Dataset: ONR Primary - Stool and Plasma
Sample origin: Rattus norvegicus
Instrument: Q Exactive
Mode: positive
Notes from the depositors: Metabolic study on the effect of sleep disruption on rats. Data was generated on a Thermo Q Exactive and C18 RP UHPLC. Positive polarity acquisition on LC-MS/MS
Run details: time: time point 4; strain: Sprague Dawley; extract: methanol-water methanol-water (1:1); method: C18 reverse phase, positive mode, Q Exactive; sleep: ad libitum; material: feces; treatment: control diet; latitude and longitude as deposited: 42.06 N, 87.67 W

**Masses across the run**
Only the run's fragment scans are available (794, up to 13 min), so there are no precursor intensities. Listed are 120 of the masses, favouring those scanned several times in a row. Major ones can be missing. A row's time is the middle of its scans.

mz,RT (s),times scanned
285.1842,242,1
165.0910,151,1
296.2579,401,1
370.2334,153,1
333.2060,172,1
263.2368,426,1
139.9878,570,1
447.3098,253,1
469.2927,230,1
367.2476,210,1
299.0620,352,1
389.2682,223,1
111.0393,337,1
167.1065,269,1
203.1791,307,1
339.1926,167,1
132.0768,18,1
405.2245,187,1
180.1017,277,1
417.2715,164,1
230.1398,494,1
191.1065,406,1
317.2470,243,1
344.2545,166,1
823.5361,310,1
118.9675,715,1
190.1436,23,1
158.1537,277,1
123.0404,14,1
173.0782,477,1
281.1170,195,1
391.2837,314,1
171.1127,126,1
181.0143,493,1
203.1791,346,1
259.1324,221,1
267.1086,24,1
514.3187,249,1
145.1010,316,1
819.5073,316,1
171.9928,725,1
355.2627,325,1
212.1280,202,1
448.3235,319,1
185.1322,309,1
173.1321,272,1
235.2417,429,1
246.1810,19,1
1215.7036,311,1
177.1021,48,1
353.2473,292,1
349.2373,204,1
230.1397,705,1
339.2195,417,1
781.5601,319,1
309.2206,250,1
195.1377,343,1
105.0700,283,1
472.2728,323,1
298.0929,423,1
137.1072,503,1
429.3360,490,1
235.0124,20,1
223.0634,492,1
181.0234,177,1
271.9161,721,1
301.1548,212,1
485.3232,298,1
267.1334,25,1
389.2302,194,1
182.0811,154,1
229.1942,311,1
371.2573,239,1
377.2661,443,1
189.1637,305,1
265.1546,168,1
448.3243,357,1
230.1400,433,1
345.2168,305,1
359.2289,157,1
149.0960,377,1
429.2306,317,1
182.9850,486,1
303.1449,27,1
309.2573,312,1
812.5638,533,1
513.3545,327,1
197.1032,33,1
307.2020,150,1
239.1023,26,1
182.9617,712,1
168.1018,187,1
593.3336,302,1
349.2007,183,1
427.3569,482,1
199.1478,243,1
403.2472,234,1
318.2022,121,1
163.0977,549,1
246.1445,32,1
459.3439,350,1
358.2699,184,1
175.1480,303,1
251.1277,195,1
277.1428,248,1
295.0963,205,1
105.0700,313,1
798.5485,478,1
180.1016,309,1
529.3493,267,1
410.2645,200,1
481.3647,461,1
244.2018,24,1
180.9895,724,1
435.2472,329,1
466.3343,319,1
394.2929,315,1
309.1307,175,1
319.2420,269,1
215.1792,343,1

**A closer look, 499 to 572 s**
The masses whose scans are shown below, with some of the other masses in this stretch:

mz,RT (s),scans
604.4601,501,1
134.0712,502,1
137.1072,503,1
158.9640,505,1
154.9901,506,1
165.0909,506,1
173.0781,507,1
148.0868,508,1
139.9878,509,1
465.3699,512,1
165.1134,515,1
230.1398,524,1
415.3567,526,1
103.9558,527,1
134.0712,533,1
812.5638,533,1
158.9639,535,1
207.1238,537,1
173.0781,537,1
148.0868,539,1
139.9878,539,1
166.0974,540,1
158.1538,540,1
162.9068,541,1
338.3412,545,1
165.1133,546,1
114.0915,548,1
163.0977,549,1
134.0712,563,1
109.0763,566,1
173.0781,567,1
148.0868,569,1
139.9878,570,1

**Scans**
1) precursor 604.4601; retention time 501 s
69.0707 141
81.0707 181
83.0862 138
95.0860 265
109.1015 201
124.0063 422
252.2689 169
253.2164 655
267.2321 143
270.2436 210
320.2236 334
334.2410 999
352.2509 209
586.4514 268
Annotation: Ion C33H66NO6S+, likely [M+H]+ of C33H65NO6S; structure open. Likely class: Fatty Acyls.
Peak formulas, by exact mass: m/z 69.0707 C5H9+; m/z 81.0707 C6H9+; m/z 83.0862 C6H11+; m/z 95.0860 C7H11+; m/z 109.1015 C8H13+; m/z 124.0063 C2H6NO3S+; m/z 252.2689 C17H34N+; m/z 253.2164 C16H29O2+; m/z 267.2321 C17H31O2+; m/z 270.2436 C16H32NO2+; m/z 320.2236 C19H30NO3+; m/z 334.2410 C17H36NO3S+; m/z 352.2509 C17H38NO4S+; m/z 586.4514 C33H64NO5S+ (H2O lost)

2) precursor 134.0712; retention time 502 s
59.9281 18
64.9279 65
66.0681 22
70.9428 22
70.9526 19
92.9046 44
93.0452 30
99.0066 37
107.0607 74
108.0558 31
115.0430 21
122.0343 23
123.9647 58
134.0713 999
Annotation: Ion formula C7H8N3+; adduct and structure open. This scan alone may not settle the call.

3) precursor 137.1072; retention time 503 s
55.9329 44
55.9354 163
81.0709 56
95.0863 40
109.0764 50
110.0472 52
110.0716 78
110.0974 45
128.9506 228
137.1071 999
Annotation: Tentative composition C8H13N2+. This spectrum alone may not be enough to confirm it.

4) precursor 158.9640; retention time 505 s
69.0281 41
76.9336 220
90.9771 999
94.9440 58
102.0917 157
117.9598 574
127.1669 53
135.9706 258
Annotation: Reads as salt cluster ion.

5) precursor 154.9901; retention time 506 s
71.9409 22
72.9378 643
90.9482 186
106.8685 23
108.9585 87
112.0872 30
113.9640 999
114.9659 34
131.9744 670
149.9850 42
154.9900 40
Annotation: Reads as inorganic or metal-containing ion.

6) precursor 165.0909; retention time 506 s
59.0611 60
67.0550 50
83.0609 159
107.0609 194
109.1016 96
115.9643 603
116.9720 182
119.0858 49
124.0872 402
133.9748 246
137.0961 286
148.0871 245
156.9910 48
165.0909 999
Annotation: Tentative composition C10H13O2+.

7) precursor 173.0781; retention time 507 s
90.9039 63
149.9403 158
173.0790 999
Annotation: Reads as inorganic or metal-containing ion. This scan alone may not settle the call.

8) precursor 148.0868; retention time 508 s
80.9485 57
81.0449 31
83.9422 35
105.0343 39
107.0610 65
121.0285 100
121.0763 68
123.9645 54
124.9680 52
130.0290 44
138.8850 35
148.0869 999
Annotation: Tentative composition C8H10N3+.

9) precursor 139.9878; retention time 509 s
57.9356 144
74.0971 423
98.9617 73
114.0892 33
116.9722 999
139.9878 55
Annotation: Reads as inorganic or metal-containing ion.

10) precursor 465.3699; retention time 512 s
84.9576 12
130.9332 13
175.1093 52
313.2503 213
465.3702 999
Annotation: Ion C30H50NaO2+, likely [M+Na]+ of C30H50O2; structure open. Likely class: Prenol lipids.
Structure candidates for C30H50O2 [M+Na]+, most likely first: CC(C)=CCCC(C)=CC(O)CC(C)=CCCC1(C)C(C)CCC(=C(C)C)C1CCC=O (in silico) 0.05; CC(C)=CCCC(C)=CC(OC(C)(C)C1CC=C(C)CC1)OC(C)(C)C1CC=C(C)CC1 0.04; C=CC(C)(CCC=C(C)C)OC(C=C(C)CCC=C(C)C)OC(C)(C=C)CCC=C(C)C 0.04; not listed 0.87
Peak formulas, by exact mass: m/z 175.1093 C10H16NaO+; m/z 313.2503 C20H34NaO+; m/z 465.3702 precursor

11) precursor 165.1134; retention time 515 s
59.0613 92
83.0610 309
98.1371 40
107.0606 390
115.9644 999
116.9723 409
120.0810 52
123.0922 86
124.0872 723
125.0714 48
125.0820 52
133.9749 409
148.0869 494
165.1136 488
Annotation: Tentative composition C8H13N4+.
Peak formulas, by exact mass: m/z 59.0613 C2H7N2+; m/z 83.0610 C4H7N2+ (C4H6N2 lost); m/z 107.0606 C6H7N2+ (C2H6N2 lost); m/z 123.0922 C7H11N2+ (CH2N2 lost); m/z 124.0872 C6H10N3+ (C2H3N lost); m/z 125.0820 C5H9N4+ (C3H4 lost); m/z 148.0869 C8H10N3+ (NH3 lost); m/z 165.1136 precursor

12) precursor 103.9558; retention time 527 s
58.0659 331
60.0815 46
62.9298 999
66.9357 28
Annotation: Reads as inorganic or metal-containing ion. This scan alone may not settle the call.

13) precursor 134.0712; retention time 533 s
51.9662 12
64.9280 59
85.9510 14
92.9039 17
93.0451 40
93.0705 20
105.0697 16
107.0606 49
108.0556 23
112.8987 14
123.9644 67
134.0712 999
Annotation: Ion formula C7H8N3+; adduct and structure open. This scan alone may not settle the call.

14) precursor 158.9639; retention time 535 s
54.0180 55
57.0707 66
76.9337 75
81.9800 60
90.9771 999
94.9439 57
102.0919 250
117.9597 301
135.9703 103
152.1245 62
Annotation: Reads as salt cluster ion.

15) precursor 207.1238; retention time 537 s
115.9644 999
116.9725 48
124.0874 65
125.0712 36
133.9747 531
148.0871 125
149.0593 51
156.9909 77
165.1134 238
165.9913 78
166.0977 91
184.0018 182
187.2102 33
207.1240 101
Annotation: Ion formula C10H15N4O+; adduct and structure open. Another ion of the same compound would help confirm this. Some main peaks are unassigned, so the spectrum may be mixed.

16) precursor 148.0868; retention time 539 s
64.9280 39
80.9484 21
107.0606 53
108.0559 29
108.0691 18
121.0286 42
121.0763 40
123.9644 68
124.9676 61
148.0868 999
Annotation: Tentative composition C8H10N3+.

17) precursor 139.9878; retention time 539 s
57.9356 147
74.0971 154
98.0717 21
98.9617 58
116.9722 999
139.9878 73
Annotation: Probably not a sample metabolite as such: nickel adduct ion, NiC4H6N2+.

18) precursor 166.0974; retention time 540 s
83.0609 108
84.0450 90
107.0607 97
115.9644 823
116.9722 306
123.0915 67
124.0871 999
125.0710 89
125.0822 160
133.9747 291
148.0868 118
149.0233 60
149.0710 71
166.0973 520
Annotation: Ion formula C8H12N3O+; adduct and structure open. This scan alone may not settle the call.

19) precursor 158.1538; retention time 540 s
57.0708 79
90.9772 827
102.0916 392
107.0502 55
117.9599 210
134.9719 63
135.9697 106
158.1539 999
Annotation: Ion C9H20NO+, likely [M+H]+ of C9H19NO; structure open.

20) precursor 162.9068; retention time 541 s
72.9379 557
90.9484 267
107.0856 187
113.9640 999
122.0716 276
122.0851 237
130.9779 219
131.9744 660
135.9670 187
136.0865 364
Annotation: Reads as inorganic or metal-containing ion.

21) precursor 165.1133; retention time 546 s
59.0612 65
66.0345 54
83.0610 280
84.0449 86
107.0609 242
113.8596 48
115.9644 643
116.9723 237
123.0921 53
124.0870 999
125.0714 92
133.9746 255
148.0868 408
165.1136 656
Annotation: Tentative composition C8H13N4+.
Peak formulas, by exact mass: m/z 59.0612 C2H7N2+; m/z 66.0345 C4H4N+ (C4H9N3 lost); m/z 83.0610 C4H7N2+ (C4H6N2 lost); m/z 107.0609 C6H7N2+ (C2H6N2 lost); m/z 123.0921 C7H11N2+ (CH2N2 lost); m/z 124.0870 C6H10N3+ (C2H3N lost); m/z 148.0868 C8H10N3+ (NH3 lost); m/z 165.1136 precursor

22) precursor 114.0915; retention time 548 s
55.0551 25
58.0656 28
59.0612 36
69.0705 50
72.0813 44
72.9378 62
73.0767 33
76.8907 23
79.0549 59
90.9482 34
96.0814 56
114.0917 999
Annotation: Tentatively Caprolactam, OC1=NCCCCC1 (C6H11NO, [M+H]+).
Structure candidates, most likely first: Caprolactam, OC1=NCCCCC1 as [M+H]+ 0.51; Aminocaproic acid, NCCCCCC(=O)O as [M+H-H2O]+ 0.06; not listed 0.43
Peak formulas, by exact mass: m/z 55.0551 C4H7+ (C2H5NO lost); m/z 58.0656 C3H8N+ (C3H4O lost); m/z 69.0705 C5H9+ (CH3NO lost); m/z 72.0813 C4H10N+ (C2H2O lost); m/z 79.0549 C6H7+ (H2O + NH3 lost); m/z 96.0814 C6H10N+ (H2O lost); m/z 114.0917 precursor

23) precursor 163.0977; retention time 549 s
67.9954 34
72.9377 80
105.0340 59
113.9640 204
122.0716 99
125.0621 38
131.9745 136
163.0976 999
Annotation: Ion formula C8H11N4+; adduct and structure open. This scan alone may not settle the call.

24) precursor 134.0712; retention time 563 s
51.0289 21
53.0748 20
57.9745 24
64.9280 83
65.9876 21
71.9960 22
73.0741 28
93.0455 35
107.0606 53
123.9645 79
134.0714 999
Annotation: Ion formula C7H8N3+; adduct and structure open.

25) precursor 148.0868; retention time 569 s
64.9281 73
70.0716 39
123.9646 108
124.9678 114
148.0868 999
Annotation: Tentative composition C8H10N3+. This scan alone may not settle the call.

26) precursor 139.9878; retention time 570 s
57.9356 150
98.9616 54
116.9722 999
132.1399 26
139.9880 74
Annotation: Reads as inorganic or metal-containing ion.

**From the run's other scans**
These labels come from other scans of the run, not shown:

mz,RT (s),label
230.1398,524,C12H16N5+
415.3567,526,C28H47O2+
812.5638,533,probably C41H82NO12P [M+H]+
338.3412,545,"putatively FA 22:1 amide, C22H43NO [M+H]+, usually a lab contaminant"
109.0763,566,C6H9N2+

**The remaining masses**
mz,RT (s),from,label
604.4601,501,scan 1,probably C33H65NO6S [M+H]+
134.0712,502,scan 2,probably C7H8N3+
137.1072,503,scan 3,tentatively C8H13N2+
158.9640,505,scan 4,probably a salt cluster ion
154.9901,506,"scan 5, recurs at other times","probably an inorganic or metal-containing ion (perhaps background, or a peak's tail)"
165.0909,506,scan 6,tentatively C10H13O2+
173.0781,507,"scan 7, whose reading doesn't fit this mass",unknown
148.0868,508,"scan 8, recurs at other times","tentatively C8H10N3+ (perhaps background, or a peak's tail)"
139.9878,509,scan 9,probably an inorganic or metal-containing ion
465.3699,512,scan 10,probably C30H50O2 [M+Na]+
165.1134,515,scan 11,tentatively C8H13N4+
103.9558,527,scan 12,probably an inorganic or metal-containing ion
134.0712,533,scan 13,probably C7H8N3+
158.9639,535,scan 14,probably a salt cluster ion
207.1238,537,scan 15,probably C10H15N4O+ (the spectrum may be mixed)
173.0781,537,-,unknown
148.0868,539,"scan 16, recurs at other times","tentatively C8H10N3+ (perhaps background, or a peak's tail)"
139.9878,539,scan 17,probably a nickel adduct ion
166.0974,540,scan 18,probably C8H12N3O+
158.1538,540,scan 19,probably C9H19NO [M+H]+
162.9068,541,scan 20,probably an inorganic or metal-containing ion
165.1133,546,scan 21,tentatively C8H13N4+
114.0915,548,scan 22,"tentatively Caprolactam, C6H11NO [M+H]+, usually a lab contaminant"
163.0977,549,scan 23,probably C8H11N4+
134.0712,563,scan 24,probably C7H8N3+
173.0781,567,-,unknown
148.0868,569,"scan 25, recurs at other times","tentatively C8H10N3+ (perhaps background, or a peak's tail)"
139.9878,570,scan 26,probably an inorganic or metal-containing ion